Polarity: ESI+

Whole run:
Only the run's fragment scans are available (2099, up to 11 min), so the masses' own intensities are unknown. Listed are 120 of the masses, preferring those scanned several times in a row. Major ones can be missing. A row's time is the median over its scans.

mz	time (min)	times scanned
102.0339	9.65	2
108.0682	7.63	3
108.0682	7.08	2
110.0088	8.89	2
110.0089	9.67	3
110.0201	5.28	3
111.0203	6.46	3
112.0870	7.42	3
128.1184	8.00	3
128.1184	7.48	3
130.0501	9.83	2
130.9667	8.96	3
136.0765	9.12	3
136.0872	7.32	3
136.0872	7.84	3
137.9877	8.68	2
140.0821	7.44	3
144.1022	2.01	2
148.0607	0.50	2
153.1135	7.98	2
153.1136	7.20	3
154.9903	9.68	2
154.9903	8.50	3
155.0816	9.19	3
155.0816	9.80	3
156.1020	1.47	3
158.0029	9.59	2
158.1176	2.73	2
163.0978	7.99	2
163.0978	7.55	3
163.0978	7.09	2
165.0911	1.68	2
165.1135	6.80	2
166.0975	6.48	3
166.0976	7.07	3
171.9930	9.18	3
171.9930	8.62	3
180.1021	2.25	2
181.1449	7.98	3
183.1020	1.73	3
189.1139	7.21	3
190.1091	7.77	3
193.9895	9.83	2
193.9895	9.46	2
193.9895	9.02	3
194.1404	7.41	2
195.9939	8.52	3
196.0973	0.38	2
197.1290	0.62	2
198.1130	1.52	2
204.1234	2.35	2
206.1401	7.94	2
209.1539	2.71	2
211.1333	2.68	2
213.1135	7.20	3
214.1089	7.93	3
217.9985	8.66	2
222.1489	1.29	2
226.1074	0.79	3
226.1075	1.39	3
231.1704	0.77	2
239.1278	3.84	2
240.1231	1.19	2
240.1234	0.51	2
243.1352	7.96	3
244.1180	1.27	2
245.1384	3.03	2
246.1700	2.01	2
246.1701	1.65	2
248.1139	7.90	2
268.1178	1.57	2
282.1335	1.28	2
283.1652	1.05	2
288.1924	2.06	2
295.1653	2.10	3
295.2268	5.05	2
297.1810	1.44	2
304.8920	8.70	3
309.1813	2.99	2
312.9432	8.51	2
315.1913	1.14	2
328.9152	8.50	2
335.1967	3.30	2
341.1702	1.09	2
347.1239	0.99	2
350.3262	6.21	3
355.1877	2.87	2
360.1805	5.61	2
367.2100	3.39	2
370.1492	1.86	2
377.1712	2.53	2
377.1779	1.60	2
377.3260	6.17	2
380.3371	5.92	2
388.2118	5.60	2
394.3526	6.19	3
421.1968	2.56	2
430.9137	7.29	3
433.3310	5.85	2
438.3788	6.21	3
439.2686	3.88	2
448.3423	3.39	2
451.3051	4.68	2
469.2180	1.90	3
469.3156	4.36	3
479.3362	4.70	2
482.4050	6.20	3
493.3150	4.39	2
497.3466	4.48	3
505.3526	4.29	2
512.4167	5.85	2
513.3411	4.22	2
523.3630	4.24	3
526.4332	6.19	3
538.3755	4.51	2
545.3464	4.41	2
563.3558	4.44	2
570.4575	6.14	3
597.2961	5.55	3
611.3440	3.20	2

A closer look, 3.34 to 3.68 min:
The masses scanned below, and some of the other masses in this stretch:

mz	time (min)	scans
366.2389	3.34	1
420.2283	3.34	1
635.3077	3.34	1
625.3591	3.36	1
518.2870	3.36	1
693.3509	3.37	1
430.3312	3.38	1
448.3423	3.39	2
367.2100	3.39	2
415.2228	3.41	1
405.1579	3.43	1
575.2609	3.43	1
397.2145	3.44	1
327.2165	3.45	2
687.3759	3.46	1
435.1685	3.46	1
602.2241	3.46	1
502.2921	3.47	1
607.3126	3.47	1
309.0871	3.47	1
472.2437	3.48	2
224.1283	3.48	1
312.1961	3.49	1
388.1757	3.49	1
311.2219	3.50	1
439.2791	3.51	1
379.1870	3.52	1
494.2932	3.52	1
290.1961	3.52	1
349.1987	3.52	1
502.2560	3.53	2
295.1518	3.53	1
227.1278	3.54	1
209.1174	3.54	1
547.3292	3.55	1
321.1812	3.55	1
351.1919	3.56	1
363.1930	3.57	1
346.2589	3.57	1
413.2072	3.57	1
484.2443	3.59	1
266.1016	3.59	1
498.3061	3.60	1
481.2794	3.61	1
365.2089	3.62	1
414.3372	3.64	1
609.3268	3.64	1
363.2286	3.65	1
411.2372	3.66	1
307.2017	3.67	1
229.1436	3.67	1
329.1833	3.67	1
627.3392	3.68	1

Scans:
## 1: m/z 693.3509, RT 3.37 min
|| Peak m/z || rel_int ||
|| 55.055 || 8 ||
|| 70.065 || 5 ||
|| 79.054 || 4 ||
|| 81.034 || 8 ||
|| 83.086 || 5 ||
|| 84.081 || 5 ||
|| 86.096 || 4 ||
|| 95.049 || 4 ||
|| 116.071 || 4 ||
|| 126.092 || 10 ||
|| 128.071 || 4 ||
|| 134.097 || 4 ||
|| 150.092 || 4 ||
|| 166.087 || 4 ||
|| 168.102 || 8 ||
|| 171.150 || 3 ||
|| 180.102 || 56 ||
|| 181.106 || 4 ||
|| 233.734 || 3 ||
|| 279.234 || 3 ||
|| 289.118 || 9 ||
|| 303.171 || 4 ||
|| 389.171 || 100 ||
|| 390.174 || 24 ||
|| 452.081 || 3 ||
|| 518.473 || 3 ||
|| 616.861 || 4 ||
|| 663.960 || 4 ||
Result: Ion formula probably C35H50N4NaO9+. This ion alone may not settle the call. Estimated probability 0.53.
Annotated peaks: m/z 55.055 C4H7+; m/z 70.065 C4H8N+; m/z 81.034 C5H5O+; m/z 83.086 C6H11+; m/z 84.081 C5H10N+; m/z 86.096 C5H12N+; m/z 95.049 C6H7O+; m/z 126.092 C7H12NO+; m/z 134.097 C9H12N+; m/z 150.092 C9H12NO+; m/z 168.102 C9H14NO2+; m/z 180.102 C10H14NO2+; m/z 289.118 C15H17N2O4+; m/z 303.171 C17H23N2O3+; m/z 389.171 C20H25N2O6+

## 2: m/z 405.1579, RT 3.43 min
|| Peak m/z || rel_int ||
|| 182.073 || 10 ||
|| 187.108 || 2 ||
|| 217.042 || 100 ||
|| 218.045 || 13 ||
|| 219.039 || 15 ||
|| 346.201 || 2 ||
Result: Ion C21H26ClN2O4+, likely [M+H]+ of C21H25ClN2O4; structure open. Estimated probability 0.98.
Annotated peaks: m/z 182.073 C10H13ClN+; m/z 217.042 C13H10ClO+
Candidates for C21H25ClN2O4 [M+H]+, with the chance of each: O=C(O)COCCN1CCN(C(c2ccc(Cl)cc2)c2cccc(O)c2)CC1 (in silico), p=14%; O=C(O)COCCN1CCN(C(c2ccccc2)c2ccc(Cl)c(O)c2)CC1 (in silico), p=8%; none of these, p=78%

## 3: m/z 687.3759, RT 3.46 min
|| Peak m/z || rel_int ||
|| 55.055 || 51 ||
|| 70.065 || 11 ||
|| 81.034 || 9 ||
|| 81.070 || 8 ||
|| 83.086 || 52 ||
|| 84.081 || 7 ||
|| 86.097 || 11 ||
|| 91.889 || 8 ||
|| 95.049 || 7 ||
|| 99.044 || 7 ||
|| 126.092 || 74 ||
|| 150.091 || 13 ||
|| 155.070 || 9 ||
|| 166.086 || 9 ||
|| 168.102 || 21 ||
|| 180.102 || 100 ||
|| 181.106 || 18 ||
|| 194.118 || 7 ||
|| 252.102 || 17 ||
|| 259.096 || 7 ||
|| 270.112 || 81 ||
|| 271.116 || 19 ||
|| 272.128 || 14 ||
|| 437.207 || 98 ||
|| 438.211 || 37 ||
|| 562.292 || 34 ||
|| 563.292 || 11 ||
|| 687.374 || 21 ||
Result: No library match. No confident formula. Small ions: 150.091 C9H12NO+, 126.092 C7H12NO+, 99.044 C5H7O2+, 95.049 C6H7O+, 86.097 C5H12N+, 84.081 C5H10N+, 83.086 C6H11+, 81.070 C6H9+, 81.034 C5H5O+, 70.065 C4H8N+, 55.055 C4H7+.

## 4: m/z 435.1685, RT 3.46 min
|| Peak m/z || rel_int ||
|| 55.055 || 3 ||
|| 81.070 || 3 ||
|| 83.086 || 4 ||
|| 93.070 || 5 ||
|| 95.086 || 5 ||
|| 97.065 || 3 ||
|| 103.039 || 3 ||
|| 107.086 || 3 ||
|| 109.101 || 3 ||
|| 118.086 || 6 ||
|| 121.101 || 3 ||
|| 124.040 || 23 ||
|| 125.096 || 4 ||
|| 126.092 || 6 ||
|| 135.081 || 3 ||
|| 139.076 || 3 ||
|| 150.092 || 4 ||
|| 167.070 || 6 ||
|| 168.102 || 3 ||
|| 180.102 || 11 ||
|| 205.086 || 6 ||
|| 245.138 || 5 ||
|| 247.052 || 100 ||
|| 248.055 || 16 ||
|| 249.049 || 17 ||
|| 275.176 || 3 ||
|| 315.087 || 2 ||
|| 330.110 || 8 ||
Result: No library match. No confident formula. Small ions: 126.092 C7H12NO+, 124.040 C6H6NO2+, 118.086 C5H12NO2+, 95.086 C7H11+.

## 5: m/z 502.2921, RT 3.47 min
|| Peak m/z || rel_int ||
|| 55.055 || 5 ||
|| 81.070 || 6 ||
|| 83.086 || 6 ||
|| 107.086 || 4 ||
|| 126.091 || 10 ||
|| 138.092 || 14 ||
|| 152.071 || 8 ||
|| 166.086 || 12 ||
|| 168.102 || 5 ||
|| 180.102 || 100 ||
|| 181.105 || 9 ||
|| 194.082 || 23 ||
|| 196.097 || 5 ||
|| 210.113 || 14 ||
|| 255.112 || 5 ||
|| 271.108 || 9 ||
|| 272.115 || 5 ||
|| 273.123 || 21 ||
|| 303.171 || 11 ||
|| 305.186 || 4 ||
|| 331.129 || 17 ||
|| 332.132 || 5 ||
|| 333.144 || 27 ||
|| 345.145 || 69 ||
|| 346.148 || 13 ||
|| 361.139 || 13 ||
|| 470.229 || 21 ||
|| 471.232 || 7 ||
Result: Ion formula probably C27H40N3O6+. The call may need more than this one scan. Estimated probability 0.55.
Annotated peaks: m/z 55.055 C4H7+; m/z 81.070 C6H9+; m/z 83.086 C6H11+; m/z 107.086 C8H11+; m/z 126.091 C7H12NO+; m/z 138.092 C8H12NO+; m/z 152.071 C8H10NO2+; m/z 166.086 C9H12NO2+; m/z 168.102 C9H14NO2+; m/z 180.102 C10H14NO2+; m/z 194.082 C10H12NO3+; m/z 196.097 C10H14NO3+; m/z 210.113 C11H16NO3+; m/z 255.112 C15H15N2O2+; m/z 271.108 C15H15N2O3+; m/z 273.123 C15H17N2O3+; m/z 303.171 C17H23N2O3+; m/z 305.186 C17H25N2O3+; m/z 331.129 C17H19N2O5+; m/z 333.144 C17H21N2O5+; m/z 345.145 C18H21N2O5+; m/z 361.139 C18H21N2O6+

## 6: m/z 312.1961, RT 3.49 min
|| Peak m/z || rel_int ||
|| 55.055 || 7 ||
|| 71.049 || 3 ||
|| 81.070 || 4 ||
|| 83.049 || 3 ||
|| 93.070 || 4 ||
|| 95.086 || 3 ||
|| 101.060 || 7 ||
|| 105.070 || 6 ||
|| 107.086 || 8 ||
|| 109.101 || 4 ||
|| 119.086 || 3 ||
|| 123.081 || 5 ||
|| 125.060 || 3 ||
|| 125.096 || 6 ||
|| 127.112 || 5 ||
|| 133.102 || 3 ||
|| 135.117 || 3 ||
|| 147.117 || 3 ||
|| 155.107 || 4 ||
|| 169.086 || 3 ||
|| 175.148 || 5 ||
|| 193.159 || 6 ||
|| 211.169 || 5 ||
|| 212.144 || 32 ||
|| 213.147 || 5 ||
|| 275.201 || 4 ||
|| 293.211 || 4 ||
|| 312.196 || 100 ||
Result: Ion formula probably C20H26NO2+. This ion alone may not settle the call. Estimated probability 0.72.
Annotated peaks: m/z 55.055 C4H7+; m/z 71.049 C4H7O+; m/z 81.070 C6H9+; m/z 83.049 C5H7O+; m/z 93.070 C7H9+; m/z 95.086 C7H11+; m/z 101.060 C5H9O2+; m/z 105.070 C8H9+; m/z 107.086 C8H11+; m/z 109.101 C8H13+; m/z 119.086 C9H11+; m/z 123.081 C8H11O+; m/z 125.060 C7H9O2+; m/z 125.096 C8H13O+; m/z 127.112 C8H15O+; m/z 133.102 C10H13+; m/z 135.117 C10H15+; m/z 147.117 C11H15+; m/z 155.107 C9H15O2+; m/z 175.148 C13H19+; m/z 193.159 C13H21O+; m/z 212.144 C15H18N+; m/z 312.196 C20H26NO2+ precursor

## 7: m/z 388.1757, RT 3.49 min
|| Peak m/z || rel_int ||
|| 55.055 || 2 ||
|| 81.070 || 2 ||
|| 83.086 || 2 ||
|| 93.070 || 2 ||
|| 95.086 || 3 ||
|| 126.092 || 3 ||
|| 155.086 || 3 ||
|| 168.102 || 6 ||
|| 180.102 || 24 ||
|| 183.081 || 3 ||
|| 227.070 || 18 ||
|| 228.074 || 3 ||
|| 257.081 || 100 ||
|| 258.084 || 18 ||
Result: Composition C21H26NO6+; not identified further. Estimated probability 0.99.
Annotated peaks: m/z 168.102 C9H14NO2+; m/z 180.102 C10H14NO2+; m/z 227.070 C14H11O3+; m/z 257.081 C15H13O4+

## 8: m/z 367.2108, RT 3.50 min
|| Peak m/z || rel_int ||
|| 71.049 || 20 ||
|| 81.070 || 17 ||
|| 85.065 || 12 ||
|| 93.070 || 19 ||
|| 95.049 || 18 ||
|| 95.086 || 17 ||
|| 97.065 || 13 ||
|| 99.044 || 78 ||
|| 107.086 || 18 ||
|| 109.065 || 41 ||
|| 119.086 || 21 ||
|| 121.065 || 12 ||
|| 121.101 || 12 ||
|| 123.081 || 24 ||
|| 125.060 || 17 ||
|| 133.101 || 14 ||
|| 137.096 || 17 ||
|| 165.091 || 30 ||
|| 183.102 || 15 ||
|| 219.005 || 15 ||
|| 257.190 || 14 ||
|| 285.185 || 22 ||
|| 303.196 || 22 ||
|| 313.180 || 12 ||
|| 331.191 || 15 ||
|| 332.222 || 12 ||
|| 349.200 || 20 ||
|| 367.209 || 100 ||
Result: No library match. Formula candidates: C20H31O6+ 0.89. Assuming C20H31O6+: assigned ions: 349.200 C20H29O5+, 331.191 C20H27O4+, 313.180 C20H25O3+, 303.196 C19H27O3+, 285.185 C19H25O2+, 257.190 C18H25O+, 183.102 C10H15O3+, 165.091 C10H13O2+, 137.096 C9H13O+, 133.101 C10H13+, 125.060 C7H9O2+, 123.081 C8H11O+, 121.101 C9H13+, 121.065 C8H9O+, 119.086 C9H11+, 109.065 C7H9O+, 107.086 C8H11+, 99.044 C5H7O2+, 97.065 C6H9O+, 95.086 C7H11+, 95.049 C6H7O+, 93.070 C7H9+, 85.065 C5H9O+, 81.070 C6H9+, 71.049 C4H7O+. Precursor loses H2O to 349.200, 2 H2O to 331.191, 3 H2O to 313.180, CH2O2 + H2O to 303.196.

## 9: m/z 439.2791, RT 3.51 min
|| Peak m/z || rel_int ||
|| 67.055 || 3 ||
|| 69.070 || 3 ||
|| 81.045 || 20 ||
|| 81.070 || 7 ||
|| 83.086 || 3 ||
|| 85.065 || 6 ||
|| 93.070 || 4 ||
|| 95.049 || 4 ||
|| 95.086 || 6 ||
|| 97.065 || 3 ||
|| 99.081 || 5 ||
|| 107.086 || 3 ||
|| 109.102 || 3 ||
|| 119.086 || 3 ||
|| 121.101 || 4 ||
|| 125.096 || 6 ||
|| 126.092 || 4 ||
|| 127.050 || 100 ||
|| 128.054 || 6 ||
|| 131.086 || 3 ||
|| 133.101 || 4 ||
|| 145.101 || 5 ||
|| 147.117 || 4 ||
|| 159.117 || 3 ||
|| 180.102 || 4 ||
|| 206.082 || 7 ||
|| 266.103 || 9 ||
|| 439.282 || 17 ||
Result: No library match. Formula candidates: C23H39N2O6+ 0.14. Small ions: 127.050 C5H7N2O2+, 125.096 C8H13O+, 99.081 C6H11O+, 95.086 C7H11+, 85.065 C5H9O+, 81.070 C6H9+, 81.045 C4H5N2+.

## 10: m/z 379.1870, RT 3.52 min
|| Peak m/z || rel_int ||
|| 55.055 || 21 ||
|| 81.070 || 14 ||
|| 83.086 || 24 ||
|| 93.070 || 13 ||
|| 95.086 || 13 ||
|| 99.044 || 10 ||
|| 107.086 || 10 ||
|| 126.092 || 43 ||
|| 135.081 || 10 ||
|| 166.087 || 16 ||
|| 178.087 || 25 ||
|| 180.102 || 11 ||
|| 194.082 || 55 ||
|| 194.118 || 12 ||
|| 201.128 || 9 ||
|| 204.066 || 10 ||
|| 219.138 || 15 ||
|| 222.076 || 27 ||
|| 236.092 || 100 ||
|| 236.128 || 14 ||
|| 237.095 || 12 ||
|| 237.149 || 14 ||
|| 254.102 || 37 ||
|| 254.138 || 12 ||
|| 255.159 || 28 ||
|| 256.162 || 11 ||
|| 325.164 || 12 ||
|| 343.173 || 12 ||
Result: Ion formula probably C19H27N2O6+. Estimated probability 0.62.
Annotated peaks: m/z 55.055 C4H7+; m/z 81.070 C6H9+; m/z 83.086 C6H11+; m/z 93.070 C7H9+; m/z 95.086 C7H11+; m/z 99.044 C5H7O2+; m/z 107.086 C8H11+; m/z 126.092 C7H12NO+; m/z 135.081 C9H11O+; m/z 166.087 C9H12NO2+; m/z 178.087 C10H12NO2+; m/z 180.102 C10H14NO2+; m/z 194.082 C10H12NO3+; m/z 194.118 C11H16NO2+; m/z 201.128 C14H17O+; m/z 204.066 C11H10NO3+; m/z 219.138 C14H19O2+; m/z 222.076 C11H12NO4+; m/z 236.092 C12H14NO4+; m/z 236.128 C13H18NO3+; m/z 237.149 C14H21O3+; m/z 254.102 C12H16NO5+; m/z 254.138 C13H20NO4+; m/z 255.159 C14H23O4+; m/z 325.164 C17H25O6+ (loss of C2H2N2)

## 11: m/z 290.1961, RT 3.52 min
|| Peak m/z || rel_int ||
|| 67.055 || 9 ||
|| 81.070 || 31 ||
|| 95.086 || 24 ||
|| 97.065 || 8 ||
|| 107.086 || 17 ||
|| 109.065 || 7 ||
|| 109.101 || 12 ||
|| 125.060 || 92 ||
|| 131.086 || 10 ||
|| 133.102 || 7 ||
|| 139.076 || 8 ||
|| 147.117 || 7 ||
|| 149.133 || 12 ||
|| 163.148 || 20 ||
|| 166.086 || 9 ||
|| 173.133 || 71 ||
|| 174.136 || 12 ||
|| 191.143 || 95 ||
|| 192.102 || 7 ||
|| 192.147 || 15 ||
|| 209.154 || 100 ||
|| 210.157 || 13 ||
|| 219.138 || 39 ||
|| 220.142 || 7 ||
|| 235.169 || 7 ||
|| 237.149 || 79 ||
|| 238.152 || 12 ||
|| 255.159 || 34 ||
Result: Composition C14H28NO5+; not identified further. Estimated probability 1.00.
Annotated peaks: m/z 67.055 C5H7+; m/z 81.070 C6H9+; m/z 95.086 C7H11+; m/z 97.065 C6H9O+; m/z 107.086 C8H11+; m/z 109.065 C7H9O+; m/z 109.101 C8H13+; m/z 125.060 C7H9O2+; m/z 131.086 C10H11+; m/z 133.102 C10H13+; m/z 139.076 C8H11O2+; m/z 147.117 C11H15+; m/z 149.133 C11H17+; m/z 163.148 C12H19+; m/z 173.133 C13H17+; m/z 191.143 C13H19O+; m/z 192.102 C11H14NO2+; m/z 209.154 C13H21O2+; m/z 219.138 C14H19O2+; m/z 237.149 C14H21O3+ (loss of 2 H2O + NH3); m/z 255.159 C14H23O4+ (loss of H2O + NH3)

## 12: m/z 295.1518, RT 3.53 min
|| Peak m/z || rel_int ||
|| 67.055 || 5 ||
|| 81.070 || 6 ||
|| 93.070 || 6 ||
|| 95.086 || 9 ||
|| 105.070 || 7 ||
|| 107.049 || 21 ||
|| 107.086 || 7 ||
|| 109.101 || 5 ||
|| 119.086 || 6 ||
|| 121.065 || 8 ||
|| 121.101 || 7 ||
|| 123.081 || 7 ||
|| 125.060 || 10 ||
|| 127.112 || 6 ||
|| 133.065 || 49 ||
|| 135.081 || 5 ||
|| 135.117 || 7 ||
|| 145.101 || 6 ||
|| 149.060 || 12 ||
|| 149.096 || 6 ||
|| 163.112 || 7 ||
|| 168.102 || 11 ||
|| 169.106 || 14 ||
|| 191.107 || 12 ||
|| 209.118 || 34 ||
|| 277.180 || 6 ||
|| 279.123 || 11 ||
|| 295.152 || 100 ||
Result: Ion C14H24NaO5+, likely [M+Na]+ of C14H24O5; structure open. This ion alone may not settle the call. Estimated probability 0.92.
Annotated peaks: m/z 67.055 C5H7+; m/z 81.070 C6H9+; m/z 93.070 C7H9+; m/z 95.086 C7H11+; m/z 105.070 C8H9+; m/z 107.049 C7H7O+; m/z 107.086 C8H11+; m/z 109.101 C8H13+; m/z 119.086 C9H11+; m/z 121.065 C8H9O+; m/z 121.101 C9H13+; m/z 123.081 C8H11O+; m/z 125.060 C7H9O2+; m/z 127.112 C8H15O+; m/z 133.065 C9H9O+; m/z 135.081 C9H11O+; m/z 135.117 C10H15+; m/z 145.101 C11H13+; m/z 149.060 C9H9O2+; m/z 149.096 C10H13O+; m/z 163.112 C11H15O+; m/z 191.107 C12H15O2+; m/z 209.118 C12H17O3+; m/z 295.152 C14H24NaO5+ precursor

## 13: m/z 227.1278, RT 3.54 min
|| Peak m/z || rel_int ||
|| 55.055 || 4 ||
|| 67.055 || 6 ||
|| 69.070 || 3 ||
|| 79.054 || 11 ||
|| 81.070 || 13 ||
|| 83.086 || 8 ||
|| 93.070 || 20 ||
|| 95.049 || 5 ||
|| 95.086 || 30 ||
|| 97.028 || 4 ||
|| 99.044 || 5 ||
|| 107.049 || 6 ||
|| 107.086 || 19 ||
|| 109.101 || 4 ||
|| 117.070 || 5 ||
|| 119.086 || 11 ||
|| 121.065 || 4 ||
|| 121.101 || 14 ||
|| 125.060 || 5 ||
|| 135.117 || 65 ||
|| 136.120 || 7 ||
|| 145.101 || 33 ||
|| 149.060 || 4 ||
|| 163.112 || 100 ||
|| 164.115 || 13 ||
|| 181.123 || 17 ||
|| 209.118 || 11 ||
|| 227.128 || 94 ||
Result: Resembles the [M+H]+ spectrum of Dodecanedioic acid (O=C(O)CCCCCCCCCCC(=O)O, m/z 231.1591); the precursor differs by -H4. That gives C12H18O4 ([M+H]+). Treat the relationship as a lead only.
Annotated peaks: m/z 55.055 C4H7+; m/z 67.055 C5H7+; m/z 69.070 C5H9+; m/z 79.054 C6H7+; m/z 81.070 C6H9+; m/z 83.086 C6H11+; m/z 93.070 C7H9+; m/z 95.049 C6H7O+; m/z 95.086 C7H11+; m/z 97.028 C5H5O2+; m/z 107.049 C7H7O+; m/z 107.086 C8H11+; m/z 109.101 C8H13+; m/z 117.070 C9H9+; m/z 119.086 C9H11+; m/z 121.065 C8H9O+; m/z 121.101 C9H13+; m/z 125.060 C7H9O2+; m/z 135.117 C10H15+ (loss of C2H4O4); m/z 145.101 C11H13+; m/z 163.112 C11H15O+ (loss of CH2O2 + H2O); m/z 181.123 C11H17O2+ (loss of CH2O2); m/z 209.118 C12H17O3+ (loss of H2O); m/z 227.128 C12H19O4+ precursor

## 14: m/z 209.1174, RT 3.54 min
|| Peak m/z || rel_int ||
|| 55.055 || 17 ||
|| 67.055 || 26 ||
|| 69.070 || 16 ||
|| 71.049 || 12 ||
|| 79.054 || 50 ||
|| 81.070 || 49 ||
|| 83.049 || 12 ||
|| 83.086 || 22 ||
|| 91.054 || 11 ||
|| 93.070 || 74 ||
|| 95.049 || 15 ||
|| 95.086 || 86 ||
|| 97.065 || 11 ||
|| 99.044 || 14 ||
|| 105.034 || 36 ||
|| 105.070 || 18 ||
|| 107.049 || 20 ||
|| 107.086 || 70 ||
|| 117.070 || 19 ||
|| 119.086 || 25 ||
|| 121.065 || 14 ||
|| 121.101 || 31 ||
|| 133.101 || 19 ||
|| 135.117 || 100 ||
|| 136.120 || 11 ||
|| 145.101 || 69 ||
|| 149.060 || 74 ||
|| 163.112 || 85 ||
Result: Appears at about the same time as scan 13, and the two masses fit one molecule, C12H18O4, as [M+H]+ there and [M+H-H2O]+ here. So this ion is probably C12H17O3+.
Annotated peaks: m/z 55.055 C4H7+; m/z 67.055 C5H7+; m/z 69.070 C5H9+; m/z 71.049 C4H7O+; m/z 79.054 C6H7+; m/z 81.070 C6H9+; m/z 83.049 C5H7O+; m/z 91.054 C7H7+; m/z 93.070 C7H9+; m/z 95.049 C6H7O+; m/z 95.086 C7H11+; m/z 97.065 C6H9O+; m/z 105.034 C7H5O+; m/z 105.070 C8H9+; m/z 107.049 C7H7O+; m/z 107.086 C8H11+; m/z 117.070 C9H9+ (loss of C3H8O3); m/z 119.086 C9H11+ (loss of C3H6O3); m/z 121.065 C8H9O+ (loss of C4H8O2); m/z 121.101 C9H13+ (loss of C3H4O3); m/z 135.117 C10H15+ (loss of C2H2O3); m/z 145.101 C11H13+ (loss of CH2O2 + H2O); m/z 149.060 C9H9O2+ (loss of C3H8O); m/z 163.112 C11H15O+ (loss of CH2O2)

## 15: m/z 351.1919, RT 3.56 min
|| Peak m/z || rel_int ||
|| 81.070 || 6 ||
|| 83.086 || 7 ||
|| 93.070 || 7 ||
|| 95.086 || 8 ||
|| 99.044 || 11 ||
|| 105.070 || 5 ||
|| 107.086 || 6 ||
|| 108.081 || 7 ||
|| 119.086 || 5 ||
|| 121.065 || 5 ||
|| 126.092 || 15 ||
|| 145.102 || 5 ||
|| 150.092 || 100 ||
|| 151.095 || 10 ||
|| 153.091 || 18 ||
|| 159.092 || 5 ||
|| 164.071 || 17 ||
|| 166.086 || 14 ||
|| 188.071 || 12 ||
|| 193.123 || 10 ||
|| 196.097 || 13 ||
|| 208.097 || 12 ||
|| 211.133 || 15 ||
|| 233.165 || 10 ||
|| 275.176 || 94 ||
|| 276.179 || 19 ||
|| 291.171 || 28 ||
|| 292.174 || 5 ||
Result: Level 4: C18H26N2O5 | [M+H]+.
Annotated peaks: m/z 81.070 C6H9+; m/z 83.086 C6H11+; m/z 93.070 C7H9+; m/z 95.086 C7H11+; m/z 99.044 C5H7O2+; m/z 105.070 C8H9+; m/z 107.086 C8H11+; m/z 108.081 C7H10N+; m/z 119.086 C9H11+; m/z 121.065 C8H9O+; m/z 126.092 C7H12NO+; m/z 145.102 C11H13+; m/z 150.092 C9H12NO+; m/z 153.091 C9H13O2+; m/z 159.092 C10H11N2+; m/z 164.071 C9H10NO2+; m/z 166.086 C9H12NO2+; m/z 188.071 C11H10NO2+; m/z 193.123 C12H17O2+; m/z 196.097 C10H14NO3+; m/z 208.097 C11H14NO3+; m/z 211.133 C12H19O3+; m/z 233.165 C14H21N2O+; m/z 275.176 C16H23N2O2+ (loss of C2H4O3); m/z 291.171 C16H23N2O3+ (loss of C2H4O2)

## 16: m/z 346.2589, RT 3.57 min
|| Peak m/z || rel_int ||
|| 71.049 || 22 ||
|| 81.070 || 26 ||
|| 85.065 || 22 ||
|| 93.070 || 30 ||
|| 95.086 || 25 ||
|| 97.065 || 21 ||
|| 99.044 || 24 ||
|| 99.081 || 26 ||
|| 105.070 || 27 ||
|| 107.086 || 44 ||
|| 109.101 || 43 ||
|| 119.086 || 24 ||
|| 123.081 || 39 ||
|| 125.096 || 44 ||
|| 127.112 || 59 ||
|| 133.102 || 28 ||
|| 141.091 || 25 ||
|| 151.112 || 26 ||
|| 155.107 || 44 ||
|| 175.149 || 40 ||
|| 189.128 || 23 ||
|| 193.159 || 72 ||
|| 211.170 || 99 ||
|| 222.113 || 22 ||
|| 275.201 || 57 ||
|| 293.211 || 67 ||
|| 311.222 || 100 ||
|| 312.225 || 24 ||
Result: Ion C18H36NO5+, likely [M+NH4]+ of C18H32O5; structure open. Estimated probability 0.91.
Annotated peaks: m/z 71.049 C4H7O+; m/z 81.070 C6H9+; m/z 85.065 C5H9O+; m/z 93.070 C7H9+; m/z 95.086 C7H11+; m/z 97.065 C6H9O+; m/z 99.044 C5H7O2+; m/z 99.081 C6H11O+; m/z 105.070 C8H9+; m/z 107.086 C8H11+; m/z 109.101 C8H13+; m/z 119.086 C9H11+; m/z 123.081 C8H11O+; m/z 125.096 C8H13O+; m/z 127.112 C8H15O+; m/z 133.102 C10H13+; m/z 141.091 C8H13O2+; m/z 151.112 C10H15O+; m/z 155.107 C9H15O2+; m/z 175.149 C13H19+; m/z 189.128 C13H17O+; m/z 211.170 C13H23O2+; m/z 275.201 C18H27O2+; m/z 293.211 C18H29O3+ (loss of 2 H2O + NH3); m/z 311.222 C18H31O4+ (loss of H2O + NH3)

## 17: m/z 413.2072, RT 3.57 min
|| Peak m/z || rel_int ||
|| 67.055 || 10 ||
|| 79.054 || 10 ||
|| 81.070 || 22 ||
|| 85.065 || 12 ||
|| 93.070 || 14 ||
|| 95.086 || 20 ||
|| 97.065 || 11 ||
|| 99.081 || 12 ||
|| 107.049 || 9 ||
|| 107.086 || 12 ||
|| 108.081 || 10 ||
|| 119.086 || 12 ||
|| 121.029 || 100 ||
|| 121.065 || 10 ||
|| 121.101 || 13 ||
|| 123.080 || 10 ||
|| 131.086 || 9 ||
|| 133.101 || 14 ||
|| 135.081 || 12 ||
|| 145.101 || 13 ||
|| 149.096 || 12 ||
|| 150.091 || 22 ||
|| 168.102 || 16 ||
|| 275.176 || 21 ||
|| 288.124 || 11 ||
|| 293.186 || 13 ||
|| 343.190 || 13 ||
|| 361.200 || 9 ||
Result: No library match. Formula candidates: C23H29N2O5+ 0.62. The first would be C23H28N2O5 as [M+H]+. Assuming C23H29N2O5+: fragment formulas: 343.190 C21H27O4+, 293.186 C16H25N2O3+, 288.124 C16H18NO4+, 275.176 C16H23N2O2+, 168.102 C9H14NO2+, 150.091 C9H12NO+, 149.096 C10H13O+, 145.101 C11H13+, 135.081 C9H11O+, 133.101 C10H13+, 131.086 C10H11+, 123.080 C8H11O+, 121.101 C9H13+, 121.065 C8H9O+, 121.029 C7H5O2+, 119.086 C9H11+, 108.081 C7H10N+, 107.086 C8H11+, 107.049 C7H7O+, 99.081 C6H11O+, 97.065 C6H9O+, 95.086 C7H11+, 93.070 C7H9+, 85.065 C5H9O+, 81.070 C6H9+, 79.054 C6H7+, 67.055 C5H7+.

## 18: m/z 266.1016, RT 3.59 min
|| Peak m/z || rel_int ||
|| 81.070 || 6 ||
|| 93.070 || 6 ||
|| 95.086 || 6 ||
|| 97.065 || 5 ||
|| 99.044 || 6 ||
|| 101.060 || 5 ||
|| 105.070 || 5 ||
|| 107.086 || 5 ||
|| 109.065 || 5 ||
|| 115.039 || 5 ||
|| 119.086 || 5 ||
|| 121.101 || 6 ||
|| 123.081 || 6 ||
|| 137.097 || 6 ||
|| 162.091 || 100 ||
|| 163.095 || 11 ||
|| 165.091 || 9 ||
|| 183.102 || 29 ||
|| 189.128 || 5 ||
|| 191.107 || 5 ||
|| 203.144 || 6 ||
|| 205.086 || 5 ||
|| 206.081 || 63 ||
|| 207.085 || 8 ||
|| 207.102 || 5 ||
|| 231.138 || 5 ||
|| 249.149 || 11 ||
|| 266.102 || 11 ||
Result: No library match. Formula candidates: C13H16NO5+ 0.31. Precursor loses C2H4O2 to 206.081. Small ions: 137.097 C9H13O+, 123.081 C8H11O+, 121.101 C9H13+, 119.086 C9H11+, 115.039 C5H7O3+, 107.086 C8H11+, 105.070 C8H9+, 99.044 C5H7O2+, 95.086 C7H11+, 93.070 C7H9+, 81.070 C6H9+.

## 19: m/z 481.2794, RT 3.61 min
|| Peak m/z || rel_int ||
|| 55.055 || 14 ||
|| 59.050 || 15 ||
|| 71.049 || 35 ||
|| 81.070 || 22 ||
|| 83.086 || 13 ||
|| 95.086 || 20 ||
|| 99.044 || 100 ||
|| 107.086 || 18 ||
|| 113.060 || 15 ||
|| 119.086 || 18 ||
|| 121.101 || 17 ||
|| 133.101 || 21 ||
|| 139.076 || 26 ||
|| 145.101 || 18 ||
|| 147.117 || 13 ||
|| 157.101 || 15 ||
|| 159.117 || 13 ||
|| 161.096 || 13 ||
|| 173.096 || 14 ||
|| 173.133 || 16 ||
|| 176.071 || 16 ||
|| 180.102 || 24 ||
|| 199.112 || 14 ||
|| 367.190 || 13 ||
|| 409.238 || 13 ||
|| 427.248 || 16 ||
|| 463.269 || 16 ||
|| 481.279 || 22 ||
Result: Ion formula probably C26H41O8+. Estimated probability 0.84.
Annotated peaks: m/z 55.055 C4H7+; m/z 59.050 C3H7O+; m/z 71.049 C4H7O+; m/z 81.070 C6H9+; m/z 83.086 C6H11+; m/z 95.086 C7H11+; m/z 99.044 C5H7O2+; m/z 107.086 C8H11+; m/z 113.060 C6H9O2+; m/z 119.086 C9H11+; m/z 121.101 C9H13+; m/z 133.101 C10H13+; m/z 139.076 C8H11O2+; m/z 145.101 C11H13+; m/z 147.117 C11H15+; m/z 157.101 C12H13+; m/z 159.117 C12H15+; m/z 161.096 C11H13O+; m/z 173.096 C12H13O+; m/z 173.133 C13H17+; m/z 199.112 C14H15O+; m/z 367.190 C23H27O4+; m/z 409.238 C26H33O4+; m/z 427.248 C26H35O5+ (loss of 3 H2O); m/z 463.269 C26H39O7+ (loss of H2O); m/z 481.279 C26H41O8+ precursor

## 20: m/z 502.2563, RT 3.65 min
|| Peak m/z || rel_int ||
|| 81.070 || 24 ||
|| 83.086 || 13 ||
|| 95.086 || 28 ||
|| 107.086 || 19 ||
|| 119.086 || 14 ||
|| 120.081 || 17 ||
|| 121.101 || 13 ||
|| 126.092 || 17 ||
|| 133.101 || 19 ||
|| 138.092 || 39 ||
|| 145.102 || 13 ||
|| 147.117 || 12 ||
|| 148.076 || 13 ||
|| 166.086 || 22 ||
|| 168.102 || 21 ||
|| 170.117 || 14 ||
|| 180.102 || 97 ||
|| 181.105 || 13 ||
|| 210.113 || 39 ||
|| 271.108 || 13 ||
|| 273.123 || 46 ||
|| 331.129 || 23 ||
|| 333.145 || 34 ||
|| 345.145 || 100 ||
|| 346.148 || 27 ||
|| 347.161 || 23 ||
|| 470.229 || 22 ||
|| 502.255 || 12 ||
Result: Ion C26H36N3O7+, likely [M+H]+ of C26H35N3O7; structure open. A better scan would help confirm this. Estimated probability 0.75.
Annotated peaks: m/z 81.070 C6H9+; m/z 83.086 C6H11+; m/z 95.086 C7H11+; m/z 107.086 C8H11+; m/z 119.086 C9H11+; m/z 120.081 C8H10N+; m/z 121.101 C9H13+; m/z 126.092 C7H12NO+; m/z 133.101 C10H13+; m/z 138.092 C8H12NO+; m/z 145.102 C11H13+; m/z 147.117 C11H15+; m/z 148.076 C9H10NO+; m/z 166.086 C9H12NO2+; m/z 168.102 C9H14NO2+; m/z 170.117 C9H16NO2+; m/z 180.102 C10H14NO2+; m/z 210.113 C11H16NO3+; m/z 271.108 C15H15N2O3+; m/z 273.123 C15H17N2O3+; m/z 331.129 C17H19N2O5+; m/z 333.145 C17H21N2O5+; m/z 345.145 C18H21N2O5+; m/z 347.161 C18H23N2O5+; m/z 470.229 C25H32N3O6+ (loss of CH4O); m/z 502.255 C26H36N3O7+ precursor

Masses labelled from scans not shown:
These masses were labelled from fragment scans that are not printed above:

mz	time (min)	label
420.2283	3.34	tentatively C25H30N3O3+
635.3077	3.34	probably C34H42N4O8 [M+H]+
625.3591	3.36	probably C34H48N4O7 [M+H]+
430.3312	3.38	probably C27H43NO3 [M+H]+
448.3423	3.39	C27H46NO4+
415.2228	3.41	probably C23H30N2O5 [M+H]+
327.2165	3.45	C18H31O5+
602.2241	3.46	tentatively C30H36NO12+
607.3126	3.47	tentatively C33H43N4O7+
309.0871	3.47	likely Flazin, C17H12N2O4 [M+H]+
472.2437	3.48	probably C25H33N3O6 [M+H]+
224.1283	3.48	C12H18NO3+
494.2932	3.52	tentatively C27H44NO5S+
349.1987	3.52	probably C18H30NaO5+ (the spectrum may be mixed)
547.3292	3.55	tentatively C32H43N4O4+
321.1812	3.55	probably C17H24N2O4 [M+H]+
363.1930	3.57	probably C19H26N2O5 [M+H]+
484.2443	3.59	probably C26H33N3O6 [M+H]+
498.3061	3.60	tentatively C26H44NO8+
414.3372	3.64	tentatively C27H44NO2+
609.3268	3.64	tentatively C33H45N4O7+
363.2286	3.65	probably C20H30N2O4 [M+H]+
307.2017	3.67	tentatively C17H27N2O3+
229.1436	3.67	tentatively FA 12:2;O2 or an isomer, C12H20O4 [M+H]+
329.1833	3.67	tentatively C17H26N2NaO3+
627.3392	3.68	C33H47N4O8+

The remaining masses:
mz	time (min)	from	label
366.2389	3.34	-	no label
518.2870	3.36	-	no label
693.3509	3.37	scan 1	tentatively C35H50N4NaO9+
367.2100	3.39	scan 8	no label
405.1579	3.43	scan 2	probably C21H25ClN2O4 [M+H]+
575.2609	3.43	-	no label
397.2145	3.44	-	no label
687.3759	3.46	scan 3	no label
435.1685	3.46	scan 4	no label
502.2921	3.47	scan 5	tentatively C27H40N3O6+
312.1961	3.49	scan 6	tentatively C20H26NO2+
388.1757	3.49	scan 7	C21H26NO6+
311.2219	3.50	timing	probably [M+H-H2O]+ of the molecule that gives 346.2589 (C18H32O5)
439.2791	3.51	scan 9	no label
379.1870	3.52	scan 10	tentatively C19H27N2O6+
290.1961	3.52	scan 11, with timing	probably [M+NH4]+ of the molecule that gives 295.1518 (C14H24O5)
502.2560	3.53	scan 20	probably C26H35N3O7 [M+H]+
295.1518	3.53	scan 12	probably C14H24O5 [M+Na]+
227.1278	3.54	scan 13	probably C12H18O4 [M+H]+
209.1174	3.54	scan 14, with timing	probably [M+H-H2O]+ of the molecule that gives 227.1278 (C12H18O4)
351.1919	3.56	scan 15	probably C18H26N2O5 [M+H]+
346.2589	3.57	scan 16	probably C18H32O5 [M+NH4]+
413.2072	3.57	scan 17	no label
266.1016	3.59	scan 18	no label
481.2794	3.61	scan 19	tentatively C26H41O8+
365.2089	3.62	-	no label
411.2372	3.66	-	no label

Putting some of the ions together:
- At 3.53 min, 2 masses probably come from one molecule, C14H24O5: 295.1518 [M+Na]+ and 290.1961 [M+NH4]+.
- At 3.54 min, 2 masses probably come from one molecule, C12H18O4: 227.1278 [M+H]+ and 209.1174 [M+H-H2O]+.
- At 3.57 min, 2 masses probably come from one molecule, C18H32O5: 346.2589 [M+NH4]+ and 311.2219 [M+H-H2O]+.